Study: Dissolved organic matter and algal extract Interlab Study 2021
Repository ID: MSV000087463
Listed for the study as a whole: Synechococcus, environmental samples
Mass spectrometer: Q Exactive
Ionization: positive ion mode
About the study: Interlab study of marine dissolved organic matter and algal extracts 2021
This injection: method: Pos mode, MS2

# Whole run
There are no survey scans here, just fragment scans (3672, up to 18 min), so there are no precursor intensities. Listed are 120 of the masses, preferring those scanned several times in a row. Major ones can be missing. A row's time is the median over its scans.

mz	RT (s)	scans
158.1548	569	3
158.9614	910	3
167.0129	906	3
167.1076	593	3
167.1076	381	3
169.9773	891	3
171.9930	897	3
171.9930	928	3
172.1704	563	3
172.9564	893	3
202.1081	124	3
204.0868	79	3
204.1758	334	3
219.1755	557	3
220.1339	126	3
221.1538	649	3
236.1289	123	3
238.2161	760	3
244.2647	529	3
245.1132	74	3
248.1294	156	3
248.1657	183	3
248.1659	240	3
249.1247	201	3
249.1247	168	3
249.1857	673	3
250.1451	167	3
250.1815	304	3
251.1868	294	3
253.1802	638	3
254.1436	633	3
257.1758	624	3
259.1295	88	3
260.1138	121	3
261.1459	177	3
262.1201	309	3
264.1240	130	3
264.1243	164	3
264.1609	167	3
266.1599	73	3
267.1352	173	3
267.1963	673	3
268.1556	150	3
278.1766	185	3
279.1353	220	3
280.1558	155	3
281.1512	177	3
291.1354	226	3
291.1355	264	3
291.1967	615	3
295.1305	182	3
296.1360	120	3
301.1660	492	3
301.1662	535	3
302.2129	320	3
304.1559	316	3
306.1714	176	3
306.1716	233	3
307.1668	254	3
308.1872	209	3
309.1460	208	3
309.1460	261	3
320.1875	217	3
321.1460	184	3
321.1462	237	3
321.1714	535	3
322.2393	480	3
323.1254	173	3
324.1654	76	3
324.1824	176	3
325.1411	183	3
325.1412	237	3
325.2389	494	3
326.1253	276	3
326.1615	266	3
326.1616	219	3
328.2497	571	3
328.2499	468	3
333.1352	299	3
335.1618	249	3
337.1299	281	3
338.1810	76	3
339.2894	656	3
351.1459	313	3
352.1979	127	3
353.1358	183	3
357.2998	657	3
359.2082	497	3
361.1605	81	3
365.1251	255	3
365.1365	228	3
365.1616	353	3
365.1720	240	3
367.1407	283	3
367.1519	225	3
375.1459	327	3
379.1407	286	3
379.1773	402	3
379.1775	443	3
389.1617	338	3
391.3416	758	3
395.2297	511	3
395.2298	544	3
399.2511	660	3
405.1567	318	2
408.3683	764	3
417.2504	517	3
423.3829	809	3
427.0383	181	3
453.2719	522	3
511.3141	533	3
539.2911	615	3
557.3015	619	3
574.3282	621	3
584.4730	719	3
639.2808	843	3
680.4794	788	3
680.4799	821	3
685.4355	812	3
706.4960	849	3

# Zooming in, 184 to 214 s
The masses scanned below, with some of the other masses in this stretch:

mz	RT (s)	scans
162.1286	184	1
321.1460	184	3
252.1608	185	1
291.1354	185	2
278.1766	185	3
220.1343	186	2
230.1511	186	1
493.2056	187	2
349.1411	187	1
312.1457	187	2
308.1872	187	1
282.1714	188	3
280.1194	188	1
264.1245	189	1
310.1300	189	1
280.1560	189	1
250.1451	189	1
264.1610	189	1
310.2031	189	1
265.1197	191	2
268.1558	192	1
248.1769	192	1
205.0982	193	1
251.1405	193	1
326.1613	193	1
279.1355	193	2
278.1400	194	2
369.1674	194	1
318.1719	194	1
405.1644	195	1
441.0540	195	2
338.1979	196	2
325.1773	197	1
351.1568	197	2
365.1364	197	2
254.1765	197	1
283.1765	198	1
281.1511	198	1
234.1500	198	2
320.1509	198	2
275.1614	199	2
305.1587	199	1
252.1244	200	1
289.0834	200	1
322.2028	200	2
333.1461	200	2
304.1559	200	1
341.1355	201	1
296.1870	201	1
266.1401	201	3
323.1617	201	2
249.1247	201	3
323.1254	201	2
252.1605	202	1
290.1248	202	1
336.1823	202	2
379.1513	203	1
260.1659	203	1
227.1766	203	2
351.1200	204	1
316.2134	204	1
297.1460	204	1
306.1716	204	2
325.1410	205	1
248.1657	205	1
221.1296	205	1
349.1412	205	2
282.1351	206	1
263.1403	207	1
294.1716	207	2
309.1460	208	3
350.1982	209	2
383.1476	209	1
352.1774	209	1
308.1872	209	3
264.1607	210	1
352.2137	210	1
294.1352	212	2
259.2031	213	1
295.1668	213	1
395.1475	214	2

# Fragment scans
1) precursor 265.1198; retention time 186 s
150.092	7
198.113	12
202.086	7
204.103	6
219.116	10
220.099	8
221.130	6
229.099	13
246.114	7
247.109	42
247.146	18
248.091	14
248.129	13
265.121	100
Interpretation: Likely formula C13H16N2O4 ([M+H]+, ion C13H17N2O4+). Estimated probability 0.80.
Peak formulas, by exact mass:
  265.121 precursor
  247.109 C13H15N2O3+ (H2O lost)
  229.099 C13H13N2O2+ (2 H2O lost)
  221.130 C12H17N2O2+ (CO2 lost)
  220.099 C12H14NO3+ (CH3NO lost)
  204.103 C12H14NO2+ (CH3NO2 lost)
  202.086 C12H12NO2+ (CH5NO2 lost)
  198.113 C10H16NO3+ (C3HNO lost)
  150.092 C9H12NO+ (C4H5NO3 lost)

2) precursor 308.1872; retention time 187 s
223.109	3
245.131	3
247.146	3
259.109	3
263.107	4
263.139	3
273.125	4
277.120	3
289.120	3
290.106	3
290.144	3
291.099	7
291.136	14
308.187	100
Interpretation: No confident match or formula.

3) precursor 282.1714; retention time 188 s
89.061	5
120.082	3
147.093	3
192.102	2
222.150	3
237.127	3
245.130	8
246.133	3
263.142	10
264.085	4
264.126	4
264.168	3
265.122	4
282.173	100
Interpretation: Tentative composition C15H24NO4+.

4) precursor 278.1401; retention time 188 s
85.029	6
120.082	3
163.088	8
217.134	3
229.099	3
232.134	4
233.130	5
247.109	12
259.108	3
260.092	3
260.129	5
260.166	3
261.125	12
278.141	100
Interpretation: Likely formula C15H19NO4 ([M+H]+, ion C15H20NO4+).

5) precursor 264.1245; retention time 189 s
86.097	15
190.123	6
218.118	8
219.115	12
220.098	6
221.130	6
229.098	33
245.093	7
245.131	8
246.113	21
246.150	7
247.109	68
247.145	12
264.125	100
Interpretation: Tentative composition C14H18NO4+.

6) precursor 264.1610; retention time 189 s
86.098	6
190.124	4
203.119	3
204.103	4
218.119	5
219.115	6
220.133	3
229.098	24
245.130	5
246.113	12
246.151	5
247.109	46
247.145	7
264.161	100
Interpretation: Composition C15H22NO3+; not identified further. A better scan would help confirm this.

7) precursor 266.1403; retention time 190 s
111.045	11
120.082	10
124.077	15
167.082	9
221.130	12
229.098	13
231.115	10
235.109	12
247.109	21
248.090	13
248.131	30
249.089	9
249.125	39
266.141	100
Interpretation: Tentative composition C14H20NO4+.

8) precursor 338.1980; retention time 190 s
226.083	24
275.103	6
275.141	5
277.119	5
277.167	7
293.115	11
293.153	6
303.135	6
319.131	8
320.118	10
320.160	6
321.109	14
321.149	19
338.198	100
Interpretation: Tentative composition C18H28NO5+. This ion alone may not settle the call.

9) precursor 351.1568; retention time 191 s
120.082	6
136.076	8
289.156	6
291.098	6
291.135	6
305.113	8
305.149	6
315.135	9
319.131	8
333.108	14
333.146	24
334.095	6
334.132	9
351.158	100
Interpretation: Tentative composition C17H23N2O6+. Estimated probability 0.75.
Peak formulas, by exact mass:
  351.158 precursor
  334.132 C17H20NO6+ (NH3 lost)
  333.146 C17H21N2O5+ (H2O lost)
  319.131 C16H19N2O5+ (CH4O lost)
  315.135 C17H19N2O4+ (2 H2O lost)
  291.135 C15H19N2O4+ (C2H4O2 lost)
  291.098 C14H15N2O5+ (C3H8O lost)
  289.156 C16H21N2O3+ (CH2O3 lost)
  136.076 C8H10NO+
  120.082 C8H10N+

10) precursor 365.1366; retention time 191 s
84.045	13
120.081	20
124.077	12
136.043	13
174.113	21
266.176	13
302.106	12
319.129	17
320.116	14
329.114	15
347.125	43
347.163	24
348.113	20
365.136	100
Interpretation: Tentative composition C17H21N2O7+. A better scan would help confirm this. Estimated probability 0.76.
Peak formulas, by exact mass:
  365.136 precursor
  347.125 C17H19N2O6+ (H2O lost)
  329.114 C17H17N2O5+ (2 H2O lost)
  320.116 C16H18NO6+ (CH3NO lost)
  319.129 C16H19N2O5+ (CH2O2 lost)
  174.113 C8H16NO3+ (C9H5NO4 lost)
  124.077 C7H10NO+
  120.081 C8H10N+
  84.045 C4H6NO+

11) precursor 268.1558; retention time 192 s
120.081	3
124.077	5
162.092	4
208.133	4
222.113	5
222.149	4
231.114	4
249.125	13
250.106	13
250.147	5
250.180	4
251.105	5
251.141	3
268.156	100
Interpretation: Likely formula C14H21NO4 ([M+H]+, ion C14H22NO4+).

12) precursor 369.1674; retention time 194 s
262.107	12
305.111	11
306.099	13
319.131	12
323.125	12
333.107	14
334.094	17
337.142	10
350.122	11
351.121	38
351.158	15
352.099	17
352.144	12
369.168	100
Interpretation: Tentative composition C17H25N2O7+. Estimated probability 0.56.
Peak formulas, by exact mass:
  369.168 precursor
  351.158 C17H23N2O6+ (H2O lost)
  337.142 C16H21N2O6+ (CH4O lost)
  323.125 C15H19N2O6+ (C2H6O lost)
  319.131 C16H19N2O5+
  306.099 C15H16NO6+

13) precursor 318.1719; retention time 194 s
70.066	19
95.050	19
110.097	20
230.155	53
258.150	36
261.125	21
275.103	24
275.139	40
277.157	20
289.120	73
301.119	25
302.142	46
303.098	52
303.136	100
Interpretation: Tentative composition C18H24NO4+. Some main peaks are unassigned, so the spectrum may be mixed.

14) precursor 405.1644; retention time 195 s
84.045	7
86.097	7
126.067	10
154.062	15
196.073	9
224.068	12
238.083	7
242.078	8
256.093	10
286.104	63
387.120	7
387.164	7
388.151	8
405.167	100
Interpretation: Low-mass fragments fit 154.062 C6H8N3O2+, 86.097 C5H12N+, 84.045 C4H6NO+.

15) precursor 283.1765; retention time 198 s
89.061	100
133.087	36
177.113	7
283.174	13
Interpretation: Hexaethylene glycol, C12H26O7, [M+H]+, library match (level 2). SMILES OCCOCCOCCOCCOCCOCCO. (Organic oxygen compounds / Organooxygen compounds).
Peak formulas, by exact mass:
  283.174 precursor
  177.113 C8H17O4+ from *CCOCCOCCOCCO
  89.061 C4H9O2+ from *CCOCCO

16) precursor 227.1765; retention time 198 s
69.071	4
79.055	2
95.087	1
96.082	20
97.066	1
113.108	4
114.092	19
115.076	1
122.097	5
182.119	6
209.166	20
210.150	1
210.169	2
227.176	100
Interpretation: Composition C12H23N2O2+; not identified further. Estimated probability 0.99.
Peak formulas, by exact mass:
  227.176 precursor
  210.150 C12H20NO2+ (NH3 lost)
  209.166 C12H21N2O+ (H2O lost)
  182.119 C10H16NO2+ (C2H7N lost)
  122.097 C8H12N+ (C4H11NO2 lost)
  115.076 C6H11O2+ (C6H12N2 lost)
  114.092 C6H12NO+ (C6H11NO lost)
  113.108 C6H13N2+ (C6H10O2 lost)
  97.066 C6H9O+ (C6H14N2O lost)
  96.082 C6H10N+ (C6H13NO2 lost)
  95.087 C7H11+ (C5H12N2O2 lost)
  79.055 C6H7+ (C6H16N2O2 lost)
  69.071 C5H9+ (C7H14N2O2 lost)

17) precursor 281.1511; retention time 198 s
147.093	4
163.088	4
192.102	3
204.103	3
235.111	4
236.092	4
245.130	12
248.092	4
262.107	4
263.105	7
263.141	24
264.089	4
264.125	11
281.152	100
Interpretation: Tentative composition C14H21N2O4+. Estimated probability 0.86.
Peak formulas, by exact mass:
  281.152 precursor
  264.125 C14H18NO4+ (NH3 lost)
  263.141 C14H19N2O3+ (H2O lost)
  245.130 C14H17N2O2+ (2 H2O lost)
  236.092 C12H14NO4+ (C2H7N lost)
  204.103 C12H14NO2+ (C2H7NO2 lost)
  192.102 C11H14NO2+ (C3H7NO2 lost)
  163.088 C9H11N2O+ (C5H10O3 lost)
  147.093 C9H11N2+ (C5H10O4 lost)

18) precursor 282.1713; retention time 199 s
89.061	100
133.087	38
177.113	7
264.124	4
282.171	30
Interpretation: Composition C15H24NO4+; not identified further. Estimated probability 1.00.

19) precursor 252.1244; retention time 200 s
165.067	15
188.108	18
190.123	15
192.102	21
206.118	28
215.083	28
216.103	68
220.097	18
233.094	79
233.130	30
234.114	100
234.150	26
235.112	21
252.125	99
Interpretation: Composition C13H18NO4+; not identified further. Estimated probability 0.99.
Peak formulas, by exact mass:
  252.125 precursor
  234.114 C13H16NO3+ (H2O lost)
  220.097 C12H14NO3+ (CH4O lost)
  216.103 C13H14NO2+ (2 H2O lost)
  206.118 C12H16NO2+ (CH2O2 lost)
  192.102 C11H14NO2+ (C2H4O2 lost)
  190.123 C12H16NO+ (CH2O3 lost)
  188.108 C12H14NO+ (CH2O2 + H2O lost)

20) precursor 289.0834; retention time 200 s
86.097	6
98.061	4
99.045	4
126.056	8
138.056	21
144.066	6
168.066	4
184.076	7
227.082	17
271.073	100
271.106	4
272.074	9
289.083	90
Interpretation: Composition C14H13N2O5+; not identified further. Estimated probability 0.99.
Peak formulas, by exact mass:
  289.083 precursor
  271.073 C14H11N2O4+ (H2O lost)
  227.082 C13H11N2O2+ (CH2O3 lost)
  184.076 C12H10NO+ (C2H3NO4 lost)
  168.066 C8H10NO3+ (C6H3NO2 lost)
  138.056 C7H8NO2+ (C7H5NO3 lost)
  126.056 C6H8NO2+ (C8H5NO3 lost)
  99.045 C5H7O2+ (C9H6N2O3 lost)
  98.061 C5H8NO+ (C9H5NO4 lost)

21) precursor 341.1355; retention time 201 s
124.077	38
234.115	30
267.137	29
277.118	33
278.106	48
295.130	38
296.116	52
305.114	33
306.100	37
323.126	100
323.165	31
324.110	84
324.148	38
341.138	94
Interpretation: Composition C15H21N2O7+; not identified further. Estimated probability 0.99.
Peak formulas, by exact mass:
  341.138 precursor
  324.110 C15H18NO7+ (NH3 lost)
  323.126 C15H19N2O6+ (H2O lost)
  306.100 C15H16NO6+ (H2O + NH3 lost)
  305.114 C15H17N2O5+ (2 H2O lost)
  296.116 C14H18NO6+ (CH3NO lost)
  295.130 C14H19N2O5+ (CH2O2 lost)
  267.137 C13H19N2O4+ (C2H2O3 lost)
  234.115 C13H16NO3+ (C2H5NO4 lost)
  124.077 C7H10NO+

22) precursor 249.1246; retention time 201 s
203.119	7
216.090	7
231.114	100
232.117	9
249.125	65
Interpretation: Composition C13H17N2O3+; not identified further. Estimated probability 1.00.
Peak formulas, by exact mass:
  249.125 precursor
  231.114 C13H15N2O2+ (H2O lost)
  203.119 C12H15N2O+ (CH2O2 lost)

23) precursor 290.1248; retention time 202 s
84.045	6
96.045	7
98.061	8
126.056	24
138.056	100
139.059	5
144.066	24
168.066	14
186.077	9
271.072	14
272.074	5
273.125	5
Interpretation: Composition C12H20NO7+; not identified further. Estimated probability 1.00. Likely class: Organooxygen compounds.
Chance of each structure for C12H19NO7 [M+H]+:
  C=C(C)C(=O)OC1OC(CO)C(O)C(O)C1NC(C)=O 0.13
  CC(=O)N(C(=O)C1CC1)C1C(O)OC(CO)C(O)C1O (in silico) 0.04
  C=C(C)C(=O)OCC1OC(O)C(NC(C)=O)C(O)C1O 0.03
  none of these 0.80
Peak formulas, by exact mass:
  186.077 C8H12NO4+ (C4H8O3 lost)
  168.066 C8H10NO3+ (C4H10O4 lost)
  144.066 C6H10NO3+ (C6H10O4 lost)
  138.056 C7H8NO2+ (C5H12O5 lost)
  126.056 C6H8NO2+ (C6H12O5 lost)
  98.061 C5H8NO+ (C7H12O6 lost)
  96.045 C5H6NO+ (C7H14O6 lost)
  84.045 C4H6NO+

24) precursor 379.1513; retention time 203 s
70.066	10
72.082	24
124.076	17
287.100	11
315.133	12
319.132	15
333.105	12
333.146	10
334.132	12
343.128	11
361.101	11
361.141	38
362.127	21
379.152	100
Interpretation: Composition C18H23N2O7+; not identified further. Estimated probability 0.91.
Peak formulas, by exact mass:
  379.152 precursor
  362.127 C18H20NO7+ (NH3 lost)
  361.141 C18H21N2O6+ (H2O lost)
  334.132 C17H20NO6+ (CH3NO lost)
  333.146 C17H21N2O5+ (CH2O2 lost)
  319.132 C16H19N2O5+ (C2H4O2 lost)
  315.133 C14H21NO7+•
  124.076 C7H10NO+
  72.082 C4H10N+
  70.066 C4H8N+

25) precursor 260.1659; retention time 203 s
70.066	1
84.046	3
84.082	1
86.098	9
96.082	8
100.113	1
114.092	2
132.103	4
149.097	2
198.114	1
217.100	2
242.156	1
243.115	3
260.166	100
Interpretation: Composition C16H22NO2+; not identified further. Estimated probability 1.00.
Peak formulas, by exact mass:
  260.166 precursor
  242.156 C16H20NO+ (H2O lost)
  149.097 C10H13O+ (C6H9NO lost)
  132.103 C6H14NO2+ (C10H8 lost)
  114.092 C6H12NO+ (C10H10O lost)
  100.113 C6H14N+ (C10H8O2 lost)
  96.082 C6H10N+ (C10H12O2 lost)
  86.098 C5H12N+ (C11H10O2 lost)
  84.082 C5H10N+ (C11H12O2 lost)
  84.046 C4H6NO+ (C12H16O lost)
  70.066 C4H8N+ (C12H14O2 lost)

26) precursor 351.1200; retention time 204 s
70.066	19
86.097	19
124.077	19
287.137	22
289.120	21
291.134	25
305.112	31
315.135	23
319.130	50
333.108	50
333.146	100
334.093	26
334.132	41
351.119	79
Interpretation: Neutral losses: NH3 to 334.093. Low-mass fragments fit 124.077 C7H10NO+, 86.097 C5H12N+, 70.066 C4H8N+. Possible markers: 86.097 (leucine or isoleucine immonium), 70.066 (proline immonium).

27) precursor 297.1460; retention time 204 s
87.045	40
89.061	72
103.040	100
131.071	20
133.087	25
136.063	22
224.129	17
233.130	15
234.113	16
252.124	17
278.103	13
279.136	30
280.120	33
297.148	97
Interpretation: Likely formula C14H17NO5 ([M+NH4]+, ion C14H21N2O5+). Estimated probability 0.70.
Peak formulas, by exact mass:
  297.148 precursor
  280.120 C14H18NO5+ (NH3 lost)
  279.136 C14H19N2O4+ (H2O lost)
  252.124 C13H18NO4+ (CH3NO lost)
  234.113 C13H16NO3+ (CH5NO2 lost)
  233.130 C13H17N2O2+ (CH2O2 + H2O lost)
  224.129 C12H18NO3+ (C2H3NO2 lost)
  131.071 C6H11O3+ (C8H10N2O2 lost)
  103.040 C4H7O3+ (C10H14N2O2 lost)
  89.061 C4H9O2+
  87.045 C4H7O2+

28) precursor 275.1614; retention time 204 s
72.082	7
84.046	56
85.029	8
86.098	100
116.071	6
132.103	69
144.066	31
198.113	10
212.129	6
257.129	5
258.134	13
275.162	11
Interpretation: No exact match. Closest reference: gamma-Glutamylleucine, CC(C)CC(NC(=O)CCC(N)C(=O)O)C(=O)O ([M+H]+ 261.1445), shifted by +14.0157 (+CH2). 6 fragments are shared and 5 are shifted. So [M+H]+ of C12H22N2O5. Probably one more CH2 (methylated form or homolog); the site is not known.
Peak formulas, by exact mass:
  275.162 precursor
  258.134 C12H20NO5+ (NH3 lost)
  212.129 C11H18NO3+ (CH5NO2 lost)
  198.113 C10H16NO3+ (C2H7NO2 lost)
  144.066 C6H10NO3+ (C6H13NO2 lost)
  132.103 C6H14NO2+ (C6H9NO3 lost)
  116.071 C5H10NO2+ (C7H13NO3 lost)
  86.098 C5H12N+ (C7H11NO5 lost)
  84.046 C4H6NO+ (C8H17NO4 lost)

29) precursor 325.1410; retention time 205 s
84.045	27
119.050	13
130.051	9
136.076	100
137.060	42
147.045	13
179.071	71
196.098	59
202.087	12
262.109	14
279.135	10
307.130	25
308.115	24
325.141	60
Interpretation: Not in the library, but it fragments like Glutamyltyrosine (NC(CCC(=O)NC(Cc1ccc(O)cc1)C(=O)O)C(=O)O) offset by +14.0157 = +CH2. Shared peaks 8, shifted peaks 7. Ion C15H21N2O6+, neutral C15H20N2O6. Treat the relationship as a lead only.
Peak formulas, by exact mass:
  325.141 precursor
  308.115 C15H18NO6+ (NH3 lost)
  307.130 C15H19N2O5+ (H2O lost)
  262.109 C14H16NO4+ (CH5NO2 lost)
  202.087 C12H12NO2+ (C3H9NO4 lost)
  196.098 C10H14NO3+ (C5H7NO3 lost)
  179.071 C10H11O3+ (C5H10N2O3 lost)
  147.045 C9H7O2+ (C6H14N2O4 lost)
  137.060 C8H9O2+ (C7H12N2O4 lost)
  136.076 C8H10NO+ (C7H11NO5 lost)
  130.051 C5H8NO3+ (C10H13NO3 lost)
  119.050 C8H7O+
  84.045 C4H6NO+

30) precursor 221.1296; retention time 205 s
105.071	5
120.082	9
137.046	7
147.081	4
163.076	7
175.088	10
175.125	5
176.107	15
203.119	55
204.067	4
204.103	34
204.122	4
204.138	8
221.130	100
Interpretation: Likely formula C12H16N2O2 ([M+H]+, ion C12H17N2O2+). Estimated probability 0.83.
Peak formulas, by exact mass:
  221.130 precursor
  204.103 C12H14NO2+ (NH3 lost)
  203.119 C12H15N2O+ (H2O lost)
  176.107 C11H14NO+ (CH3NO lost)
  175.125 C11H15N2+ (CH2O2 lost)
  175.088 C10H11N2O+ (C2H6O lost)
  163.076 C10H11O2+ (C2H6N2 lost)
  147.081 C10H11O+ (C2H6N2O lost)
  120.082 C8H10N+ (C4H7NO2 lost)
  105.071 C8H9+ (C4H8N2O2 lost)

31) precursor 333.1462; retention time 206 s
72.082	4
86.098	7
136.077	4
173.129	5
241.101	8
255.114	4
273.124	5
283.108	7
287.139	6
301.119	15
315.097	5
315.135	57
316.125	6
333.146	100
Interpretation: Composition C17H21N2O5+; not identified further. Estimated probability 0.97.
Peak formulas, by exact mass:
  333.146 precursor
  315.135 C17H19N2O4+ (H2O lost)
  301.119 C16H17N2O4+ (CH4O lost)
  283.108 C16H15N2O3+
  273.124 C15H17N2O3+ (C2H4O2 lost)
  255.114 C15H15N2O2+ (C2H6O3 lost)
  136.077 C8H10NO+ (C9H11NO4 lost)
  86.098 C5H12N+
  72.082 C4H10N+

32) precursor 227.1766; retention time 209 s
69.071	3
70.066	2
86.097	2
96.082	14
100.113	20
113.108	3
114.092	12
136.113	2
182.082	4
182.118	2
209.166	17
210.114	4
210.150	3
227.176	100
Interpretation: Composition C12H23N2O2+; not identified further. Estimated probability 0.99.
Peak formulas, by exact mass:
  227.176 precursor
  210.150 C12H20NO2+ (NH3 lost)
  209.166 C12H21N2O+ (H2O lost)
  182.118 C10H16NO2+ (C2H7N lost)
  136.113 C9H14N+ (C3H9NO2 lost)
  114.092 C6H12NO+ (C6H11NO lost)
  113.108 C6H13N2+ (C6H10O2 lost)
  100.113 C6H14N+ (C6H9NO2 lost)
  96.082 C6H10N+ (C6H13NO2 lost)
  86.097 C5H12N+ (C7H11NO2 lost)
  70.066 C4H8N+ (C8H15NO2 lost)
  69.071 C5H9+ (C7H14N2O2 lost)

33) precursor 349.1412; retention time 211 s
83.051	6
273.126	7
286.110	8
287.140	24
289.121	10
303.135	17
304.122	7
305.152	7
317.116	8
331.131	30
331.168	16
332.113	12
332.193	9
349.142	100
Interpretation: Composition C17H21N2O6+; not identified further. Estimated probability 0.97.
Peak formulas, by exact mass:
  349.142 precursor
  332.113 C17H18NO6+ (NH3 lost)
  331.131 C17H19N2O5+ (H2O lost)
  317.116 C16H17N2O5+ (CH4O lost)
  305.152 C16H21N2O4+ (CO2 lost)
  303.135 C16H19N2O4+ (CH2O2 lost)
  289.121 C15H17N2O4+ (C2H4O2 lost)
  287.140 C16H19N2O3+ (CH2O3 lost)
  286.110 C16H16NO4+ (CH5NO2 lost)
  273.126 C15H17N2O3+ (C2H4O3 lost)
  83.051 C5H7O+

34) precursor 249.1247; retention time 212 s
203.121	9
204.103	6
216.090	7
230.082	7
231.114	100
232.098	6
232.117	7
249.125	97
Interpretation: Composition C13H17N2O3+; not identified further. Estimated probability 1.00.
Peak formulas, by exact mass:
  249.125 precursor
  232.098 C13H14NO3+ (NH3 lost)
  231.114 C13H15N2O2+ (H2O lost)
  204.103 C12H14NO2+ (CH3NO lost)

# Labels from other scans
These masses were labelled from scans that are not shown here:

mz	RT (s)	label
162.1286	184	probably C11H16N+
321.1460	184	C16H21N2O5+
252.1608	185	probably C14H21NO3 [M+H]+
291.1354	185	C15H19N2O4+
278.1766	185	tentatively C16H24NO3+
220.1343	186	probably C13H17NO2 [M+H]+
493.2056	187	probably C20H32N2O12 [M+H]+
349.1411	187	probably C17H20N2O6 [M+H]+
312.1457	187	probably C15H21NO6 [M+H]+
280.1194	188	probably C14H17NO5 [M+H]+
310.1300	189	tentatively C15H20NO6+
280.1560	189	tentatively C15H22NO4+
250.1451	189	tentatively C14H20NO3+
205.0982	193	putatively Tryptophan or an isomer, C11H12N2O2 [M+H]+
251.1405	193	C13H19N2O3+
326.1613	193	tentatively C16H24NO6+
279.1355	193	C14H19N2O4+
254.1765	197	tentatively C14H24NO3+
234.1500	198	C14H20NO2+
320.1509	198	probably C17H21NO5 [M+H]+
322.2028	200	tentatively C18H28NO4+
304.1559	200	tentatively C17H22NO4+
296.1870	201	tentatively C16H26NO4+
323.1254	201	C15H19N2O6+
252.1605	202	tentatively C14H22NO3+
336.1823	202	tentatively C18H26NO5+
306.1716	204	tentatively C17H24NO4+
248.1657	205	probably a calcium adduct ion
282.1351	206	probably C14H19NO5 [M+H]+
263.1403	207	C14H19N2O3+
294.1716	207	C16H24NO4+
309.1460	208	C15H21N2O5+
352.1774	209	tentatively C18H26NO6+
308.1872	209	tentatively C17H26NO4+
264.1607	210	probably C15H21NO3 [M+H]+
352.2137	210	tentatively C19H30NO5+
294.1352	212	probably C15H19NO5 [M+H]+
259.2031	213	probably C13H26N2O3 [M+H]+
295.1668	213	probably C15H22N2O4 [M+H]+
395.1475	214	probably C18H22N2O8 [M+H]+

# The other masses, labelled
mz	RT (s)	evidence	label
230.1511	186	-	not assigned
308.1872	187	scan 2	not assigned
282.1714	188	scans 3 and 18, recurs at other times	tentatively C15H24NO4+ (perhaps background, or a peak's tail)
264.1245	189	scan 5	tentatively C14H18NO4+
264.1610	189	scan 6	probably C15H22NO3+
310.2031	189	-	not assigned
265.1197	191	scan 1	probably C13H16N2O4 [M+H]+
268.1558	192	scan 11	probably C14H21NO4 [M+H]+
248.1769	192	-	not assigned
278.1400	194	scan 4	probably C15H19NO4 [M+H]+
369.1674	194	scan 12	tentatively C17H25N2O7+
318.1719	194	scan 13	tentatively C18H24NO4+ (the spectrum may be mixed)
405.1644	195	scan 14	not assigned
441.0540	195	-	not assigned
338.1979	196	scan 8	tentatively C18H28NO5+
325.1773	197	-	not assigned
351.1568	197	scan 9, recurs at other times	tentatively C17H23N2O6+ (perhaps background, or a peak's tail)
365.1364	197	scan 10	tentatively C17H21N2O7+
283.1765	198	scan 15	putatively Hexaethylene glycol, C12H26O7 [M+H]+, usually a lab contaminant
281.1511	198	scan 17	tentatively C14H21N2O4+
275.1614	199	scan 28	probably C12H22N2O5 [M+H]+
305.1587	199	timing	probably [M+Na]+ of the molecule that gives 283.1765 (putatively Hexaethylene glycol), usually a lab contaminant
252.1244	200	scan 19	C13H18NO4+
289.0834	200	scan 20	C14H13N2O5+
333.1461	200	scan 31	C17H21N2O5+
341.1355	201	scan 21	C15H21N2O7+
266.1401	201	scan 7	tentatively C14H20NO4+
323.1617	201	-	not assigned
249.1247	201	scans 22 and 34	C13H17N2O3+
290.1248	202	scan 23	C12H20NO7+
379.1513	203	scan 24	C18H23N2O7+
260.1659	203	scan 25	C16H22NO2+
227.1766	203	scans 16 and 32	C12H23N2O2+
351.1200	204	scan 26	not assigned
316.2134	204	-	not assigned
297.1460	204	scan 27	probably C14H17NO5 [M+NH4]+
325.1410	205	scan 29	C15H21N2O6+
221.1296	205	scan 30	probably C12H16N2O2 [M+H]+
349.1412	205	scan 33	C17H21N2O6+
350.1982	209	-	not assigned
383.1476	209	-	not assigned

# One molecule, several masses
- At 198 s, 2 masses probably come from one molecule, putatively Hexaethylene glycol (C12H26O7), usually a lab contaminant: 283.1765 [M+H]+ and 305.1587 [M+Na]+.